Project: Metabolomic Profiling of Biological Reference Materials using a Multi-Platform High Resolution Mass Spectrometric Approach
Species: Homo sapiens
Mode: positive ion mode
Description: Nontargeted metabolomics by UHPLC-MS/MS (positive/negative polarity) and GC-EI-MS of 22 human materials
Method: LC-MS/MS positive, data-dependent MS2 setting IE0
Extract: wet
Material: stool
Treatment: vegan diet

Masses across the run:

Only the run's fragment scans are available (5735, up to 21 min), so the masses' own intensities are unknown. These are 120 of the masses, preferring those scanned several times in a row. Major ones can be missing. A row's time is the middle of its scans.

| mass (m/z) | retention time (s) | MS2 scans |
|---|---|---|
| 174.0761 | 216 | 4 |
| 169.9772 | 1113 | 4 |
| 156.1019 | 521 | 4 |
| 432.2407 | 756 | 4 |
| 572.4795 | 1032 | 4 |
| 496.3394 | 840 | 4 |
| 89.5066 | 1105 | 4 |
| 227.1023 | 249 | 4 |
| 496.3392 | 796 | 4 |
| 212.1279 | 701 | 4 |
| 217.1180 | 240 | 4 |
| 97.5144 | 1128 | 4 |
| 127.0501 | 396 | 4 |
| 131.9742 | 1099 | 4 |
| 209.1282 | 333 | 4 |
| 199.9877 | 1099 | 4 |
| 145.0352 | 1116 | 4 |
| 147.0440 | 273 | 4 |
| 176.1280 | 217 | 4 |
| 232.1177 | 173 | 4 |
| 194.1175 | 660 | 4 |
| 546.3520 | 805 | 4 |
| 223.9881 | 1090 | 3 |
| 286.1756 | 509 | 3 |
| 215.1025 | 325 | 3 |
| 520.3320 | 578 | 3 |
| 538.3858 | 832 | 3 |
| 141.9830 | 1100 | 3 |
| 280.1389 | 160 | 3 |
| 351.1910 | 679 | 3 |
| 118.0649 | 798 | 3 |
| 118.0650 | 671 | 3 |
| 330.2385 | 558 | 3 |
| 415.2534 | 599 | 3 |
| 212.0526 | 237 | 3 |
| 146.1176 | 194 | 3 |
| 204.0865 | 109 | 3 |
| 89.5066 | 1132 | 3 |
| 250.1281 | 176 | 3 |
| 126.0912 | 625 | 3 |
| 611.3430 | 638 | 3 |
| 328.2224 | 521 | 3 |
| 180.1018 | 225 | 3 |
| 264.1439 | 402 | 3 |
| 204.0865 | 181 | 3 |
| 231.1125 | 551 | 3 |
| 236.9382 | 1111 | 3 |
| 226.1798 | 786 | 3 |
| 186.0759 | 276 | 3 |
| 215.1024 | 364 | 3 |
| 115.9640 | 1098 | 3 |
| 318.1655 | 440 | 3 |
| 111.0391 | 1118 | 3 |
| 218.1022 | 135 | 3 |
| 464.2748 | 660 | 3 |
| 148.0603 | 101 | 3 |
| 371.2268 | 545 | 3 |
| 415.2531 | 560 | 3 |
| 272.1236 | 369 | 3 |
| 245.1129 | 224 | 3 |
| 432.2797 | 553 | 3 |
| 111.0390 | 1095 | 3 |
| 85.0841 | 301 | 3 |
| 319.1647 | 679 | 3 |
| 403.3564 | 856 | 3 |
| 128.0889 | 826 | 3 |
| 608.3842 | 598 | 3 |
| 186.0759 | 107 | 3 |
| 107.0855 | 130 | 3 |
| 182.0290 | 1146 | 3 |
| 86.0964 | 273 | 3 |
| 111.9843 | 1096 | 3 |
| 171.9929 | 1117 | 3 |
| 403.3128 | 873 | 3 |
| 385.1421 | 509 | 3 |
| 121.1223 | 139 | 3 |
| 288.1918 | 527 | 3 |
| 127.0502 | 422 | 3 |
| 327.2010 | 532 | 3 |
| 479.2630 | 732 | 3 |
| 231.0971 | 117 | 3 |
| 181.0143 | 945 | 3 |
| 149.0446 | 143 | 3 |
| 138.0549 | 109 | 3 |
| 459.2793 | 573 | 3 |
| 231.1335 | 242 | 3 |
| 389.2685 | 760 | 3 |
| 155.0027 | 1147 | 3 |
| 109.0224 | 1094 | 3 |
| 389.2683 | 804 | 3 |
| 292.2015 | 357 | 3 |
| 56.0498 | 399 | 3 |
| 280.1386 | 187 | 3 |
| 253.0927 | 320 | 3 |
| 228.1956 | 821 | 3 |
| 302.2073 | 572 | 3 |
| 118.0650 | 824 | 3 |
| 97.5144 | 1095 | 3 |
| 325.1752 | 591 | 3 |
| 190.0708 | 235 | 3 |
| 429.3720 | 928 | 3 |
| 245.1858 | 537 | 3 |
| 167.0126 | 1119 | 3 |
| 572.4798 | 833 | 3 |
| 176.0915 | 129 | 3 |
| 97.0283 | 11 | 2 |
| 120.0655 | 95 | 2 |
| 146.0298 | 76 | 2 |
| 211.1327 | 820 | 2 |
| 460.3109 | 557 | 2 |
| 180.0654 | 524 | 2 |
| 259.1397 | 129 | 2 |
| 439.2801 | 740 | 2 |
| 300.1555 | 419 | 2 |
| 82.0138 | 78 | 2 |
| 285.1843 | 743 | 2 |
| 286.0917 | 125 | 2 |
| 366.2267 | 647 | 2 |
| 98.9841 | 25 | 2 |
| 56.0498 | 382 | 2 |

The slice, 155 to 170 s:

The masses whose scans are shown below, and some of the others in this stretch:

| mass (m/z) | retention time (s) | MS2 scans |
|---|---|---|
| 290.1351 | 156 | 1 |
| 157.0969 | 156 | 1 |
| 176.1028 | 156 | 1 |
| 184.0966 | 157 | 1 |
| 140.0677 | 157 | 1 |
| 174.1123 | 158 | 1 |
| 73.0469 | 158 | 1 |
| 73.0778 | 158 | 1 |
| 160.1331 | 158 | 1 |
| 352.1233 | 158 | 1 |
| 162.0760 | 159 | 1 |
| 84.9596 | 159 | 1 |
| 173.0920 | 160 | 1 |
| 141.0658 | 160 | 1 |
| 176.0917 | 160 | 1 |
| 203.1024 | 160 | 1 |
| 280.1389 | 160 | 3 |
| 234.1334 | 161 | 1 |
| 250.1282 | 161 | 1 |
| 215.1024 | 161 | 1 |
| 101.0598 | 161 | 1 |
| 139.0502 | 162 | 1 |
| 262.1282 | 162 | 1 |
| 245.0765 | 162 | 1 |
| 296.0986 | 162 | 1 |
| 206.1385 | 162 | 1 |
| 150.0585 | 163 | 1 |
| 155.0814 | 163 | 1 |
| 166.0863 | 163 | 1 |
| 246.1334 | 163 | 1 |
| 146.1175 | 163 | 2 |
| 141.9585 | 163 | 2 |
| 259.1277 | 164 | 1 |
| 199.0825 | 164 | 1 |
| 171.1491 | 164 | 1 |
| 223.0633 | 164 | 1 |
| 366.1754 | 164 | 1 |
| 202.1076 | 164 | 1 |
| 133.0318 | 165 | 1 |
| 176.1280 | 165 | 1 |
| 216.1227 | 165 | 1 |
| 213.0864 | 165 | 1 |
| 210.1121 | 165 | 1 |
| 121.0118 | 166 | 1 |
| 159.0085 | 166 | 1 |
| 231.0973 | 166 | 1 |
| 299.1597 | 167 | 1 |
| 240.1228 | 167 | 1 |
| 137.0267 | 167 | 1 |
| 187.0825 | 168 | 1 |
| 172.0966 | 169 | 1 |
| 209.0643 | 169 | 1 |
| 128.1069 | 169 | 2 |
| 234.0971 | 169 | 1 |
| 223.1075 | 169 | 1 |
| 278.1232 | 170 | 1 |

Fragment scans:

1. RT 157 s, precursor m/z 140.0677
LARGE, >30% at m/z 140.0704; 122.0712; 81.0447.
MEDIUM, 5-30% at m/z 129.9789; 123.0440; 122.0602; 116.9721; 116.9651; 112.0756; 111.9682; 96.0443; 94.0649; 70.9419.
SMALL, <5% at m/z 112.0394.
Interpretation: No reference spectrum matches. No formula scored well. Small ions: 96.0443 C5H6NO+, 81.0447 C4H5N2+.

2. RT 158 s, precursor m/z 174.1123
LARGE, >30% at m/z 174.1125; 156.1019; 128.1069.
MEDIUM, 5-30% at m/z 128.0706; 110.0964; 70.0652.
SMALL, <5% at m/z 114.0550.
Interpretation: Ion C8H16NO3+, likely [M+H]+ of C8H15NO3; structure open. (p = 0.91). Likely class: Carboxylic acids and derivatives.
Peaks:
m/z 70.0652 C4H8N+
m/z 110.0964 C7H12N+ (loss of CH2O2 + H2O)
m/z 114.0550 C5H8NO2+ (loss of C3H8O)
m/z 128.0706 C6H10NO2+ (loss of C2H6O)
m/z 128.1069 C7H14NO+ (loss of CH2O2)
m/z 156.1019 C8H14NO2+ (loss of H2O)
m/z 174.1125 C8H16NO3+ precursor

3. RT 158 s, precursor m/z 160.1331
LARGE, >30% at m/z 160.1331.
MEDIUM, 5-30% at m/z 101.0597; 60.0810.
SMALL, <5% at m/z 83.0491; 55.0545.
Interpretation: The ion is C8H18NO2+. (p = 1.00).
Peaks:
m/z 55.0545 C4H7+
m/z 60.0810 C3H10N+
m/z 83.0491 C5H7O+
m/z 101.0597 C5H9O2+ (loss of C3H9N)
m/z 160.1331 C8H18NO2+ precursor

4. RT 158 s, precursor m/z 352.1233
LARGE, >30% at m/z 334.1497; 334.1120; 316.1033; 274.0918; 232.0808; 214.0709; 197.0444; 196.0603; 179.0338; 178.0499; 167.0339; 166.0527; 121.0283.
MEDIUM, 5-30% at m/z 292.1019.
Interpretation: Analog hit: N-acetylneuraminate | CC(O)=NC1C(O)CC(O)(C(=O)O)OC1C(O)C(O)CO | [M+H]+ | delta +42.0106 | +C2H2O. Ion C13H22NO10+, neutral C13H21NO10. Probably an acetyl group added; the site is not known. The formula is firmer than the structure.
Peaks:
m/z 121.0283 C7H5O2+
m/z 167.0339 C8H7O4+
m/z 178.0499 C9H8NO3+
m/z 179.0338 C9H7O4+
m/z 214.0709 C9H12NO5+
m/z 232.0808 C9H14NO6+
m/z 274.0918 C11H16NO7+ (loss of C2H6O3)
m/z 292.1019 C11H18NO8+ (loss of C2H4O2)
m/z 316.1033 C13H18NO8+ (loss of 2 H2O)
m/z 334.1120 C13H20NO9+ (loss of H2O)

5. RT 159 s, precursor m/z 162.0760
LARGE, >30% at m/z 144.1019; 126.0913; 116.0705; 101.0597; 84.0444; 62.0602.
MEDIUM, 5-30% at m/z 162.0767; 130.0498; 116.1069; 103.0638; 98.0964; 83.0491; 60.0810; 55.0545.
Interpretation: Ion C6H12NO4+, likely [M+H]+ of C6H11NO4; structure open. (p = 0.99).
Peaks:
m/z 55.0545 C4H7+
m/z 60.0810 C3H10N+
m/z 62.0602 C2H8NO+
m/z 83.0491 C5H7O+ (loss of CH5NO3)
m/z 84.0444 C4H6NO+ (loss of C2H6O3)
m/z 101.0597 C5H9O2+ (loss of CH3NO2)
m/z 116.0705 C5H10NO2+ (loss of CH2O2)
m/z 130.0498 C5H8NO3+ (loss of CH4O)
m/z 162.0767 C6H12NO4+ precursor

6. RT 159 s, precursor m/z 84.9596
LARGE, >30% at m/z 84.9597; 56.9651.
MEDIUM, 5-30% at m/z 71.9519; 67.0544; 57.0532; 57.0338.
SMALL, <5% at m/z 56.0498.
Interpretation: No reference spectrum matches. No formula scored well. Mass differences fit CO to 56.9651.

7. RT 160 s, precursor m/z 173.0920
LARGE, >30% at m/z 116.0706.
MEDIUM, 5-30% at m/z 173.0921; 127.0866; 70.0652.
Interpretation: Glycyl-L-proline, NCC(=O)N1CCCC1C(=O)O or a close isomer (C7H12N2O3, [M+H]+). (p = 0.90). Likely class: Carboxylic acids and derivatives.
Peaks:
m/z 70.0652 C4H8N+
m/z 116.0706 C5H10NO2+ (loss of C2H3NO)
m/z 127.0866 C6H11N2O+ (loss of CH2O2)
m/z 173.0921 C7H13N2O3+ precursor

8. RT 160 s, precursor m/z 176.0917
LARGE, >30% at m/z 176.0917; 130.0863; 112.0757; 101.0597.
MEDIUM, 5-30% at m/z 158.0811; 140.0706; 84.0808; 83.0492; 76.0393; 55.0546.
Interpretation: Ion C7H14NO4+, likely [M+H]+ of C7H13NO4; structure open. (p = 0.95).
Peaks:
m/z 55.0546 C4H7+
m/z 76.0393 C2H6NO2+
m/z 83.0492 C5H7O+ (loss of C2H7NO3)
m/z 84.0808 C5H10N+ (loss of C2H4O4)
m/z 101.0597 C5H9O2+ (loss of C2H5NO2)
m/z 112.0757 C6H10NO+ (loss of CH2O2 + H2O)
m/z 130.0863 C6H12NO2+ (loss of CH2O2)
m/z 140.0706 C7H10NO2+ (loss of 2 H2O)
m/z 158.0811 C7H12NO3+ (loss of H2O)
m/z 176.0917 C7H14NO4+ precursor

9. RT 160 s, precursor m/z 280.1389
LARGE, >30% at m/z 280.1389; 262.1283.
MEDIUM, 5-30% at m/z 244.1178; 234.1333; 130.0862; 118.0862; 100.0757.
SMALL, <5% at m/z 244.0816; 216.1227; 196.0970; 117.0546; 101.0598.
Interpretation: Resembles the [M+H]+ spectrum of a known compound (CC(CO)NC(C=O)C(O)C(O)C(O)CO, m/z 238.1285); the precursor differs by +C2H2O. That gives C11H21NO7 ([M+H]+). The formula is firmer than the structure.
Peaks:
m/z 100.0757 C5H10NO+
m/z 117.0546 C5H9O3+
m/z 118.0862 C5H12NO2+
m/z 130.0862 C6H12NO2+
m/z 196.0970 C10H14NO3+
m/z 216.1227 C10H18NO4+ (loss of CH2O2 + H2O)
m/z 244.1178 C11H18NO5+ (loss of 2 H2O)
m/z 262.1283 C11H20NO6+ (loss of H2O)
m/z 280.1389 C11H22NO7+ precursor

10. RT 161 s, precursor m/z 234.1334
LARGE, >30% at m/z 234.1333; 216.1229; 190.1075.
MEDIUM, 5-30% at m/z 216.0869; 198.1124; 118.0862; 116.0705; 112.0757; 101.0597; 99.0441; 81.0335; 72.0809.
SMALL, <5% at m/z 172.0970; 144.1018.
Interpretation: The ion is C10H20NO5+. (p = 1.00).
Peaks:
m/z 72.0809 C4H10N+
m/z 81.0335 C5H5O+
m/z 99.0441 C5H7O2+
m/z 101.0597 C5H9O2+
m/z 112.0757 C6H10NO+
m/z 116.0705 C5H10NO2+
m/z 118.0862 C5H12NO2+
m/z 144.1018 C7H14NO2+ (loss of C3H6O3)
m/z 172.0970 C8H14NO3+ (loss of C2H6O2)
m/z 190.1075 C8H16NO4+ (loss of C2H4O)
m/z 198.1124 C10H16NO3+ (loss of 2 H2O)
m/z 216.1229 C10H18NO4+ (loss of H2O)
m/z 234.1333 C10H20NO5+ precursor

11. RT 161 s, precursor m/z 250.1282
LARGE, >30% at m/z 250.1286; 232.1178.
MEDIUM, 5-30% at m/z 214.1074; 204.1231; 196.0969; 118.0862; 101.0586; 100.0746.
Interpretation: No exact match. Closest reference: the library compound, CC(CO)NC(C=O)C(O)C(O)C(O)CO ([M+H]+ 238.1285), shifted by +12.0000 (+C). So [M+H]+ of C10H19NO6. The formula is firmer than the structure.
Peaks:
m/z 118.0862 C5H12NO2+
m/z 196.0969 C10H14NO3+ (loss of 3 H2O)
m/z 214.1074 C10H16NO4+ (loss of 2 H2O)
m/z 232.1178 C10H18NO5+ (loss of H2O)
m/z 250.1286 C10H20NO6+ precursor

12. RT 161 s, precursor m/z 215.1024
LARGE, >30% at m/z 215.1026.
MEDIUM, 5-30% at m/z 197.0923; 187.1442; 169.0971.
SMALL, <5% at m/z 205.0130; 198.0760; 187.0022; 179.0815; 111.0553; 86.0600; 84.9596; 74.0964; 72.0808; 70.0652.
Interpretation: Ion C9H15N2O4+, likely [M+H]+ of C9H14N2O4; structure open. (p = 0.76).
Peaks:
m/z 70.0652 C4H8N+
m/z 72.0808 C4H10N+
m/z 74.0964 C4H12N+
m/z 86.0600 C4H8NO+
m/z 111.0553 C5H7N2O+
m/z 169.0971 C8H13N2O2+ (loss of CH2O2)
m/z 179.0815 C9H11N2O2+ (loss of 2 H2O)
m/z 197.0923 C9H13N2O3+ (loss of H2O)
m/z 198.0760 C9H12NO4+ (loss of NH3)
m/z 215.1026 C9H15N2O4+ precursor

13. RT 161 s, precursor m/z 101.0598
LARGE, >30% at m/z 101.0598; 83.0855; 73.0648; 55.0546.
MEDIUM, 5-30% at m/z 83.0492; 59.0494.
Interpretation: The ion is C5H9O2+. May be an in-source fragment. (p = 1.00).
Peaks:
m/z 55.0546 C4H7+ (loss of CH2O2)
m/z 59.0494 C3H7O+ (loss of C2H2O)
m/z 73.0648 C4H9O+ (loss of CO)
m/z 83.0492 C5H7O+ (loss of H2O)
m/z 101.0598 C5H9O2+ precursor

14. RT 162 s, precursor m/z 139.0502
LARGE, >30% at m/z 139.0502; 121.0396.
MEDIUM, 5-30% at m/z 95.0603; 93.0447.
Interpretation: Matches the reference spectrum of Urocanic acid. Formula C6H6N2O2, ion [M+H]+, structure O=C(O)C=Cc1c[nH]cn1.
Peaks:
m/z 93.0447 C5H5N2+ (loss of CH2O2)
m/z 95.0603 C5H7N2+ (loss of CO2)
m/z 121.0396 C6H5N2O+ (loss of H2O)
m/z 139.0502 C6H7N2O2+ precursor

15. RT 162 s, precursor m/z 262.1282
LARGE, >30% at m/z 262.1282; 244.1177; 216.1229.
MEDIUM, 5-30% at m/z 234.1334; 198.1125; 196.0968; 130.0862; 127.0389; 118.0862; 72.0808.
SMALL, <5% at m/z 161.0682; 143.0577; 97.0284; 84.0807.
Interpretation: Comes out with scan 9, and the two masses fit one molecule, C11H21NO7, as [M+H]+ there and [M+H-H2O]+ here. The ion is then C11H20NO6+.
Peaks:
m/z 72.0808 C4H10N+
m/z 84.0807 C5H10N+
m/z 97.0284 C5H5O2+
m/z 118.0862 C5H12NO2+
m/z 127.0389 C6H7O3+
m/z 130.0862 C6H12NO2+
m/z 196.0968 C10H14NO3+
m/z 198.1125 C10H16NO3+ (loss of CH2O2 + H2O)
m/z 216.1229 C10H18NO4+ (loss of CH2O2)
m/z 234.1334 C10H20NO5+ (loss of CO)
m/z 244.1177 C11H18NO5+ (loss of H2O)
m/z 262.1282 C11H20NO6+ precursor

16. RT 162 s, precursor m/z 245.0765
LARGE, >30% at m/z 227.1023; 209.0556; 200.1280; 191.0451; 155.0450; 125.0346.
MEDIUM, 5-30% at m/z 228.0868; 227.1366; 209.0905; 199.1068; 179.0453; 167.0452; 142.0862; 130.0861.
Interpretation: [M+H]+ of C9H12N2O6; best candidate, uncertain: Pseudouridine, O=c1[nH]cc(C2OC(CO)C(O)C2O)c(=O)[nH]1. (p = 0.56). Likely class: Nucleoside and nucleotide analogues.
Peaks:
m/z 125.0346 C5H5N2O2+
m/z 130.0861 C6H12NO2+
m/z 142.0862 C7H12NO2+
m/z 155.0450 C6H7N2O3+ (loss of C3H6O3)
m/z 167.0452 C7H7N2O3+ (loss of C2H6O3)
m/z 179.0453 C8H7N2O3+
m/z 191.0451 C9H7N2O3+ (loss of 3 H2O)
m/z 209.0556 C9H9N2O4+ (loss of 2 H2O)
Possible structures for C9H12N2O6 [M+H]+ (probability):
Pseudouridine, O=c1[nH]cc(C2OC(CO)C(O)C2O)c(=O)[nH]1 (0.56)
5-(3,4,5-trihydroxyoxan-2-yl)-1H-pyrimidine-2,4-dione, O=c1[nH]cc(C2OCC(O)C(O)C2O)c(=O)[nH]1 (0.13)
something else (0.31)

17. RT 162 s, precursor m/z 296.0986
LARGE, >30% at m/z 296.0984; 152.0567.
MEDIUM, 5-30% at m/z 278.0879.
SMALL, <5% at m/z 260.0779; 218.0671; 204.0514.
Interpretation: Ion C11H14N5O5+, likely [M+H]+ of C11H13N5O5; structure open. (p = 0.86).
Peaks:
m/z 152.0567 C5H6N5O+
m/z 204.0514 C8H6N5O2+ (loss of C3H8O3)
m/z 218.0671 C9H8N5O2+ (loss of C2H6O3)
m/z 260.0779 C11H10N5O3+ (loss of 2 H2O)
m/z 278.0879 C11H12N5O4+ (loss of H2O)
m/z 296.0984 C11H14N5O5+ precursor

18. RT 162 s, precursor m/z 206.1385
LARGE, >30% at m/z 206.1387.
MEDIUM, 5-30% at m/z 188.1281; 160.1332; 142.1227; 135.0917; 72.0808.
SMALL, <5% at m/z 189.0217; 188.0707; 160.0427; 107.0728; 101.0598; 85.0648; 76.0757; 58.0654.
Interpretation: Ion C9H20NO4+, likely [M+H]+ of C9H19NO4; structure open. (p = 0.96).
Peaks:
m/z 58.0654 C3H8N+
m/z 72.0808 C4H10N+
m/z 76.0757 C3H10NO+
m/z 85.0648 C5H9O+
m/z 101.0598 C5H9O2+
m/z 142.1227 C8H16NO+ (loss of CH2O2 + H2O)
m/z 160.1332 C8H18NO2+ (loss of CH2O2)
m/z 188.1281 C9H18NO3+ (loss of H2O)
m/z 206.1387 C9H20NO4+ precursor

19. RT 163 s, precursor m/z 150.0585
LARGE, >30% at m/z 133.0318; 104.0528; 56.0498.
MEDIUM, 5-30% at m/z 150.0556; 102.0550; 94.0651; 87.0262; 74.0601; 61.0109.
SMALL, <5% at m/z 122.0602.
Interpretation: C5H11NO2S, seen as [M+H]+. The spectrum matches Methionine, CSCCC(N)C(=O)O (MSI level 2).
Peaks:
m/z 56.0498 C3H6N+ (loss of C2H6O2S)
m/z 61.0109 C2H5S+ (loss of C3H7NO2)
m/z 74.0601 C3H8NO+ (loss of C2H4OS)
m/z 87.0262 C4H7S+ (loss of CH5NO2)
m/z 102.0550 C4H8NO2+ (loss of CH4S)
m/z 104.0528 C4H10NS+ (loss of CH2O2)
m/z 133.0318 C5H9O2S+ (loss of NH3)

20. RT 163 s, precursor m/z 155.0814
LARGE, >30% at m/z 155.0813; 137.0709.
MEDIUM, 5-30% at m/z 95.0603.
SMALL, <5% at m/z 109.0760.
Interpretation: Ion C7H11N2O2+, likely [M+H]+ of C7H10N2O2; structure open. (p = 0.97).
Peaks:
m/z 95.0603 C5H7N2+ (loss of C2H4O2)
m/z 109.0760 C6H9N2+ (loss of CH2O2)
m/z 137.0709 C7H9N2O+ (loss of H2O)
m/z 155.0813 C7H11N2O2+ precursor

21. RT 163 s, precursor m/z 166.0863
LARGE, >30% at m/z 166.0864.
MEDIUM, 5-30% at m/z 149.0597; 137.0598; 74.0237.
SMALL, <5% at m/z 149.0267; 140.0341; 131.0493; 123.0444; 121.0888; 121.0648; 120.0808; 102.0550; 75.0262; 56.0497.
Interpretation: Ion C9H12NO2+, likely [M+H]+ of C9H11NO2; structure open. (p = 0.94).
Peaks:
m/z 56.0497 C3H6N+
m/z 74.0237 C2H4NO2+ (loss of C7H8)
m/z 102.0550 C4H8NO2+ (loss of C5H4)
m/z 120.0808 C8H10N+ (loss of CH2O2)
m/z 121.0648 C8H9O+ (loss of CH3NO)
m/z 121.0888 C8H11N+•
m/z 123.0444 C7H7O2+ (loss of C2H5N)
m/z 131.0493 C9H7O+ (loss of H2O + NH3)
m/z 137.0598 C8H9O2+ (loss of CH3N)
m/z 149.0597 C9H9O2+ (loss of NH3)
m/z 166.0864 C9H12NO2+ precursor
Possible structures for C9H11NO2 [M+H]+ (probability):
Norsalsolinol, Oc1cc2c(cc1O)CNCC2 (0.44)
1,2,3,4-tetrahydroisoquinoline-5,8-diol, Oc1ccc(O)c2c1CCNC2 (0.04)
1,2,3,4-tetrahydroisoquinoline-7,8-diol, Oc1ccc2c(c1O)CNCC2 (0.03)
something else (0.49)

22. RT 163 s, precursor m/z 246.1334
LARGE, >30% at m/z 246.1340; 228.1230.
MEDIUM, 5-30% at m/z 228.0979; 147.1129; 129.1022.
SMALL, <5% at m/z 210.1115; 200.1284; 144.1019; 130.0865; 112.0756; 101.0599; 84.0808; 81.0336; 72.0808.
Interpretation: The ion is C11H20NO5+. (p = 0.96).
Peaks:
m/z 72.0808 C4H10N+
m/z 81.0336 C5H5O+
m/z 84.0808 C5H10N+
m/z 101.0599 C5H9O2+
m/z 112.0756 C6H10NO+
m/z 130.0865 C6H12NO2+
m/z 144.1019 C7H14NO2+
m/z 200.1284 C10H18NO3+ (loss of CH2O2)
m/z 210.1115 C11H16NO3+ (loss of 2 H2O)
m/z 228.1230 C11H18NO4+ (loss of H2O)
m/z 246.1340 C11H20NO5+ precursor

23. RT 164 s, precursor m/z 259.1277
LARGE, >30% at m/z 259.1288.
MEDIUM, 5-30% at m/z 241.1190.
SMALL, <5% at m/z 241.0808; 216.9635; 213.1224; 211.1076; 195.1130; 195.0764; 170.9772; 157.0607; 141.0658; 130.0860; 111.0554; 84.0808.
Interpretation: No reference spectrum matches. Candidate ion formulas, none certain: C11H19N2O5+ 0.79. If right, neutral C11H18N2O5, [M+H]+. Assuming C11H19N2O5+: assigned product ions: 241.1190 C11H17N2O4+, 213.1224 C10H17N2O3+, 211.1076 C10H15N2O3+, 195.1130 C10H15N2O2+, 195.0764 C9H11N2O3+, 157.0607 C6H9N2O3+, 141.0658 C6H9N2O2+, 130.0860 C6H12NO2+, 111.0554 C5H7N2O+, 84.0808 C5H10N+. Mass differences fit CH2O2 to 213.1224, C5H7NO3 to 130.0860.

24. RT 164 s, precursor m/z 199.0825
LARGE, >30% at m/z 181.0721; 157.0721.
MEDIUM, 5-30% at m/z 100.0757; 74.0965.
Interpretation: Ion C7H11N4O3+, likely [M+H]+ of C7H10N4O3; structure open. (p = 0.98). Likely class: Organonitrogen compounds.
Peaks:
m/z 100.0757 C5H10NO+ (loss of C2HN3O2)
m/z 157.0721 C5H9N4O2+ (loss of C2H2O)
m/z 181.0721 C7H9N4O2+ (loss of H2O)

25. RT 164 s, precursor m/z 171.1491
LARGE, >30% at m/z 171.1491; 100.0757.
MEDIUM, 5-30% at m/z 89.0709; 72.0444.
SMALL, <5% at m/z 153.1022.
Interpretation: Ion C9H19N2O+, likely [M+H]+ of C9H18N2O; structure open. (p = 0.71).
Peaks:
m/z 72.0444 C3H6NO+ (loss of C6H13N)
m/z 89.0709 C3H9N2O+ (loss of C6H10)
m/z 100.0757 C5H10NO+ (loss of C4H9N)
m/z 171.1491 C9H19N2O+ precursor
Possible structures for C9H18N2O [M+H]+ (probability):
N-(3-pyrrolidin-1-ylpropyl)acetamide, CC(=O)NCCCN1CCCC1 (in silico) (0.11)
something else (0.89)

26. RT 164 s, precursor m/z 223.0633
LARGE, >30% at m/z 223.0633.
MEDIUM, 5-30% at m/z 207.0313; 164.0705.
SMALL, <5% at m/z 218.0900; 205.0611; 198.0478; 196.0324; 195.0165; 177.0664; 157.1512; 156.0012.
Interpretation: Reads as siloxane background ion. (p = 0.95)

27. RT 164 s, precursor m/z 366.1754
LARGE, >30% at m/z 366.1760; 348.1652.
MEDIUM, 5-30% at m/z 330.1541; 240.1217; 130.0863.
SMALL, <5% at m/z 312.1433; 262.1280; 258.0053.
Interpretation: Best formula C15H27NO9 as [M+H]+; not identified further.
Peaks:
m/z 130.0863 C6H12NO2+
m/z 262.1280 C11H20NO6+
m/z 312.1433 C15H22NO6+ (loss of 3 H2O)
m/z 330.1541 C15H24NO7+ (loss of 2 H2O)
m/z 348.1652 C15H26NO8+ (loss of H2O)
m/z 366.1760 C15H28NO9+ precursor

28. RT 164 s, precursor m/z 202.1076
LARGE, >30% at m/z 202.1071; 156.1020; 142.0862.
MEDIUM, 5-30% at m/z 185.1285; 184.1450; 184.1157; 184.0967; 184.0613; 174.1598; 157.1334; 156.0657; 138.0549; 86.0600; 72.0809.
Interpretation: The ion is C9H16NO4+. (p = 0.95).
Peaks:
m/z 72.0809 C4H10N+
m/z 86.0600 C4H8NO+
m/z 138.0549 C7H8NO2+
m/z 142.0862 C7H12NO2+ (loss of C2H4O2)
m/z 156.0657 C7H10NO3+ (loss of C2H6O)
m/z 156.1020 C8H14NO2+ (loss of CH2O2)
m/z 184.0967 C9H14NO3+ (loss of H2O)
m/z 202.1071 C9H16NO4+ precursor

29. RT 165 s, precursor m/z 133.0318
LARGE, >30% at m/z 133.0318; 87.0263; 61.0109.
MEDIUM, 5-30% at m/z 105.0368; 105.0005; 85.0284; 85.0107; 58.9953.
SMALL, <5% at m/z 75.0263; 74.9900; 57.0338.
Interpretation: Appears at about the same time as scan 19, and the two masses fit one molecule, C5H11NO2S, as [M+H]+ there and [M+H-NH3]+ here. So this ion is probably C5H9O2S+.
Peaks:
m/z 57.0338 C3H5O+ (loss of C2H4OS)
m/z 58.9953 C2H3S+ (loss of C3H6O2)
m/z 61.0109 C2H5S+ (loss of C3H4O2)
m/z 74.9900 C2H3OS+ (loss of C3H6O)
m/z 75.0263 C3H7S+ (loss of C2H2O2)
m/z 85.0107 C4H5S+ (loss of CH4O2)
m/z 85.0284 C4H5O2+ (loss of CH4S)
m/z 87.0263 C4H7S+ (loss of CH2O2)
m/z 105.0005 C3H5O2S+ (loss of C2H4)
m/z 105.0368 C4H9OS+ (loss of CO)
m/z 133.0318 C5H9O2S+ precursor

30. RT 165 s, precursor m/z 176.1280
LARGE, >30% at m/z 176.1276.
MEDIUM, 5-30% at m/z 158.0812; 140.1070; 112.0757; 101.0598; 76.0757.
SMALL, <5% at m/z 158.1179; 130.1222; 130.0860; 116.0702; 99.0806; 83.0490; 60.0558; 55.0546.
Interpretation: Ion C8H18NO3+, likely [M+H]+ of C8H17NO3; structure open. (p = 0.97).
Peaks:
m/z 55.0546 C4H7+
m/z 76.0757 C3H10NO+
m/z 83.0490 C5H7O+
m/z 99.0806 C6H11O+ (loss of C2H7NO2)
m/z 101.0598 C5H9O2+ (loss of C3H9NO)
m/z 112.0757 C6H10NO+
m/z 116.0702 C5H10NO2+ (loss of C3H8O)
m/z 130.0860 C6H12NO2+ (loss of C2H6O)
m/z 130.1222 C7H16NO+ (loss of CH2O2)
m/z 140.1070 C8H14NO+ (loss of 2 H2O)
m/z 158.1179 C8H16NO2+ (loss of H2O)
m/z 176.1276 C8H18NO3+ precursor
Possible structures for C8H17NO3 [M+H]+ (probability):
5-(3-hydroxypropylamino)pentanoic acid, O=C(O)CCCCNCCCO (0.26)
something else (0.74)

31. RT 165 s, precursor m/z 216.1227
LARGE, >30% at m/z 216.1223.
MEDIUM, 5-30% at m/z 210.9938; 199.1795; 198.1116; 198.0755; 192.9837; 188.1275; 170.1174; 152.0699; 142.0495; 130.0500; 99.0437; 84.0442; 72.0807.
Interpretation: Ion C10H18NO4+, likely [M+H]+ of C10H17NO4; structure open. (p = 0.82).
Peaks:
m/z 72.0807 C4H10N+
m/z 84.0442 C4H6NO+
m/z 99.0437 C5H7O2+
m/z 130.0500 C5H8NO3+ (loss of C5H10O)
m/z 142.0495 C6H8NO3+ (loss of C4H10O)
m/z 152.0699 C8H10NO2+
m/z 170.1174 C9H16NO2+ (loss of CH2O2)
m/z 188.1275 C9H18NO3+ (loss of CO)
m/z 198.1116 C10H16NO3+ (loss of H2O)
m/z 216.1223 C10H18NO4+ precursor
Possible structures for C10H17NO4 [M+H]+ (probability):
3-methyl-2-(4-oxopentanoylamino)butanoic acid, CC(=O)CCC(=O)NC(C(=O)O)C(C)C (0.24)
CC(C)C(C(=O)O)N1CCCC1C(=O)O (0.07)
3-methyl-2-(5-oxopentanoylamino)butanoic acid, CC(C)C(NC(=O)CCCC=O)C(=O)O (0.05)
something else (0.64)

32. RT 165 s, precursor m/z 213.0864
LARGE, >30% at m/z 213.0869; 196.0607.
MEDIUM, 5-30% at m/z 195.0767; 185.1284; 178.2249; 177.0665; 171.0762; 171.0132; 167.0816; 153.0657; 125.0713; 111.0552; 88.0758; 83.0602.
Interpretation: Ion formula probably C9H13N2O4+. (p = 0.78).
Peaks:
m/z 83.0602 C4H7N2+
m/z 88.0758 C4H10NO+
m/z 111.0552 C5H7N2O+
m/z 125.0713 C6H9N2O+ (loss of C3H4O3)
m/z 153.0657 C7H9N2O2+ (loss of C2H4O2)
m/z 167.0816 C8H11N2O2+ (loss of CH2O2)
m/z 171.0762 C7H11N2O3+ (loss of C2H2O)
m/z 177.0665 C9H9N2O2+ (loss of 2 H2O)
m/z 195.0767 C9H11N2O3+ (loss of H2O)
m/z 196.0607 C9H10NO4+ (loss of NH3)
m/z 213.0869 C9H13N2O4+ precursor

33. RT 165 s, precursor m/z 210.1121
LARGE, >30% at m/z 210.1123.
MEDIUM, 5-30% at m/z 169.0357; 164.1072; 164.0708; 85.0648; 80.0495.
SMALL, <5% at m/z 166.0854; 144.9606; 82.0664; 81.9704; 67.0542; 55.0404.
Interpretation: Ion C11H16NO3+, likely [M]+ of C11H16NO3; structure open. (p = 0.82).
Peaks:
m/z 67.0542 C5H7+
m/z 80.0495 C5H6N+
m/z 85.0648 C5H9O+
m/z 164.0708 C9H10NO2+ (loss of C2H6O)
m/z 164.1072 C10H14NO+ (loss of CH2O2)
m/z 166.0854 C9H12NO2+ (loss of C2H4O)
m/z 210.1123 C11H16NO3+ precursor
Possible structures for C11H16NO3 [M]+ (probability):
O=C(O)C(O)CCCC[n+]1ccccc1 (in silico) (0.15)
something else (0.85)

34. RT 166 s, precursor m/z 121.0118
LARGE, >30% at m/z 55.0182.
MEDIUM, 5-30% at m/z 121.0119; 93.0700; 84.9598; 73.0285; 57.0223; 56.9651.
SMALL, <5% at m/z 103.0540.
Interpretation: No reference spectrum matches. No formula scored well. Small ions: 73.0285 C3H5O2+, 55.0182 C3H3O+.

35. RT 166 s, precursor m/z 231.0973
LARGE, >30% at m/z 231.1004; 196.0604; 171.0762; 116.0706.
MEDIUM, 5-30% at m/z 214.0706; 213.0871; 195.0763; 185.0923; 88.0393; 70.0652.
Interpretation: [M+H]+ of C9H14N2O5; probably Aspartyl-proline, NC(CC(=O)O)C(=O)N1CCCC1C(=O)O or a near isomer. (p = 0.71). Likely class: Carboxylic acids and derivatives.
Peaks:
m/z 70.0652 C4H8N+
m/z 88.0393 C3H6NO2+
m/z 116.0706 C5H10NO2+
m/z 171.0762 C7H11N2O3+ (loss of C2H4O2)
m/z 185.0923 C8H13N2O3+ (loss of CH2O2)
m/z 195.0763 C9H11N2O3+ (loss of 2 H2O)
m/z 196.0604 C9H10NO4+ (loss of H2O + NH3)
m/z 213.0871 C9H13N2O4+ (loss of H2O)
m/z 214.0706 C9H12NO5+ (loss of NH3)

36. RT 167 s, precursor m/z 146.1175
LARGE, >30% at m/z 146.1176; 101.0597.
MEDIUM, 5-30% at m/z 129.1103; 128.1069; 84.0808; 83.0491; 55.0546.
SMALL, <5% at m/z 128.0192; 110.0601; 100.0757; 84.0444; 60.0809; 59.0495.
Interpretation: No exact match. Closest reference: 3-Amino-2,2-dimethylpropanoic acid, CC(C)(CN)C(=O)O ([M+H]+ 118.0863), shifted by +28.0313 (+C2H4). Ion C7H16NO2+, neutral C7H15NO2. The link is tentative.
Peaks:
m/z 55.0546 C4H7+ (loss of C3H9NO2)
m/z 59.0495 C3H7O+ (loss of C4H9NO)
m/z 83.0491 C5H7O+
m/z 84.0808 C5H10N+ (loss of C2H6O2)
m/z 100.0757 C5H10NO+ (loss of C2H6O)
m/z 101.0597 C5H9O2+ (loss of C2H7N)
m/z 128.1069 C7H14NO+ (loss of H2O)
m/z 146.1176 C7H16NO2+ precursor

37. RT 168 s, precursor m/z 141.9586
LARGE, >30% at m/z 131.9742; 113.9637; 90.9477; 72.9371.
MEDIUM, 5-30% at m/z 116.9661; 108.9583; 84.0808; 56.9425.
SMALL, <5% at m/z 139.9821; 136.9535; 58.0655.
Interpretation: Reads as inorganic or metal-containing ion. (p = 0.80)

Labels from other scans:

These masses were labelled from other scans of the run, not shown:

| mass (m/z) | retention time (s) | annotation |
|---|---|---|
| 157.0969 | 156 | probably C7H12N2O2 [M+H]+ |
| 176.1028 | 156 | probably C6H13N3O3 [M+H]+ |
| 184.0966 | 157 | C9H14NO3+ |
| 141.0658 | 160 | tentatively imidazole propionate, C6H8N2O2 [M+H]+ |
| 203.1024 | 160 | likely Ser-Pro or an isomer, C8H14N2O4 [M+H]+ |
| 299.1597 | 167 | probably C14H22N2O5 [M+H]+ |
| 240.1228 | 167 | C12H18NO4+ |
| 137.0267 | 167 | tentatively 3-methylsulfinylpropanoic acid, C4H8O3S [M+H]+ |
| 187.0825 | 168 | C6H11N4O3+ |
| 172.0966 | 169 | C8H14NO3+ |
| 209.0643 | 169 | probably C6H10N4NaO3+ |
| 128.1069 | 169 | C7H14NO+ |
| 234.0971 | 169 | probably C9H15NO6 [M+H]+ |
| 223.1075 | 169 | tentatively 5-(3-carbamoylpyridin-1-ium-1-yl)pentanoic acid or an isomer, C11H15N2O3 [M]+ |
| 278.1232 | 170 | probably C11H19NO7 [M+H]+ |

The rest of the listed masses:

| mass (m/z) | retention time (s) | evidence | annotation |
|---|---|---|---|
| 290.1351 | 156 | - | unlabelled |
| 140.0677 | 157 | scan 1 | unlabelled |
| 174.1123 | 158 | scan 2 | probably C8H15NO3 [M+H]+ |
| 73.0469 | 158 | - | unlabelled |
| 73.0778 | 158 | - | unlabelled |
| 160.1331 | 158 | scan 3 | C8H18NO2+ |
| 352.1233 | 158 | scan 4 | probably C13H21NO10 [M+H]+ |
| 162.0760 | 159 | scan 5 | probably C6H11NO4 [M+H]+ |
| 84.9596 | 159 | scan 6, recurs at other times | unlabelled (perhaps background, or a peak's tail) |
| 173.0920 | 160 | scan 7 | Glycyl-L-proline or an isomer, C7H12N2O3 [M+H]+ |
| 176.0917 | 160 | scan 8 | probably C7H13NO4 [M+H]+ |
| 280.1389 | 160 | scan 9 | probably C11H21NO7 [M+H]+ |
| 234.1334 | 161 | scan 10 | C10H20NO5+ |
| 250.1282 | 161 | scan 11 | probably C10H19NO6 [M+H]+ |
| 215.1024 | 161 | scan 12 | probably C9H14N2O4 [M+H]+ |
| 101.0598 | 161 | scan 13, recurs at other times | C5H9O2+ (perhaps background, or a peak's tail) |
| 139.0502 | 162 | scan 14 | putatively Urocanic acid, C6H6N2O2 [M+H]+ |
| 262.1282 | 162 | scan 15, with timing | probably [M+H-H2O]+ of the molecule that gives 280.1389 (C11H21NO7) |
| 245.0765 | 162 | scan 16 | tentatively Pseudouridine, C9H12N2O6 [M+H]+ |
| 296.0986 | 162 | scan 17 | probably C11H13N5O5 [M+H]+ |
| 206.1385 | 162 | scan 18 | probably C9H19NO4 [M+H]+ |
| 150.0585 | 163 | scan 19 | putatively Methionine, C5H11NO2S [M+H]+ |
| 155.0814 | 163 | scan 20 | probably C7H10N2O2 [M+H]+ |
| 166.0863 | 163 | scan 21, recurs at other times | probably C9H11NO2 [M+H]+ (perhaps background, or a peak's tail) |
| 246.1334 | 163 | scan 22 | C11H20NO5+ |
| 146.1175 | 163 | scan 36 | probably C7H15NO2 [M+H]+ |
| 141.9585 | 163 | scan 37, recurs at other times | probably an inorganic or metal-containing ion (perhaps background, or a peak's tail) |
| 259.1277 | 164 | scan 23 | unlabelled |
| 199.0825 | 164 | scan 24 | probably C7H10N4O3 [M+H]+ |
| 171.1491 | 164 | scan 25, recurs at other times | probably C9H18N2O [M+H]+ (perhaps background, or a peak's tail) |
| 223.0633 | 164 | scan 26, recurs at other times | probably a siloxane background ion (perhaps background, or a peak's tail) |
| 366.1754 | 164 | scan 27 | probably C15H27NO9 [M+H]+ |
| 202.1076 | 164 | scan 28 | C9H16NO4+ |
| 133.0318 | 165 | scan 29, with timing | probably [M+H-NH3]+ of the molecule that gives 150.0585 (putatively Methionine) |
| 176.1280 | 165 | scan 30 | probably C8H17NO3 [M+H]+ |
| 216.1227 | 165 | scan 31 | probably C10H17NO4 [M+H]+ |
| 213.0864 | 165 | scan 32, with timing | probably [M+H-H2O]+ of the molecule that gives 231.0973 (likely Aspartyl-proline or an isomer) |
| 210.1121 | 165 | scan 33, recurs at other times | probably C11H16NO3 [M]+ (perhaps background, or a peak's tail) |
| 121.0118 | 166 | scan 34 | unlabelled |
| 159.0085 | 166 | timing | probably [M+Na]+ of the molecule that gives 137.0267 (tentatively 3-methylsulfinylpropanoic acid) |
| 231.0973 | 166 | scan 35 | likely Aspartyl-proline or an isomer, C9H14N2O5 [M+H]+ |

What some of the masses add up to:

- At 160 s, 2 masses probably come from one molecule, C11H21NO7: 280.1389 [M+H]+ and 262.1282 [M+H-H2O]+.
- At 163 s, 2 masses probably come from one molecule, putatively Methionine (C5H11NO2S): 150.0585 [M+H]+ and 133.0318 [M+H-NH3]+.
- At 166 s, 2 masses probably come from one molecule, likely Aspartyl-proline or an isomer (C9H14N2O5): 231.0973 [M+H]+ and 213.0864 [M+H-H2O]+.
- At 167 s, 2 masses probably come from one molecule, tentatively 3-methylsulfinylpropanoic acid (C4H8O3S): 137.0267 [M+H]+ and 159.0085 [M+Na]+.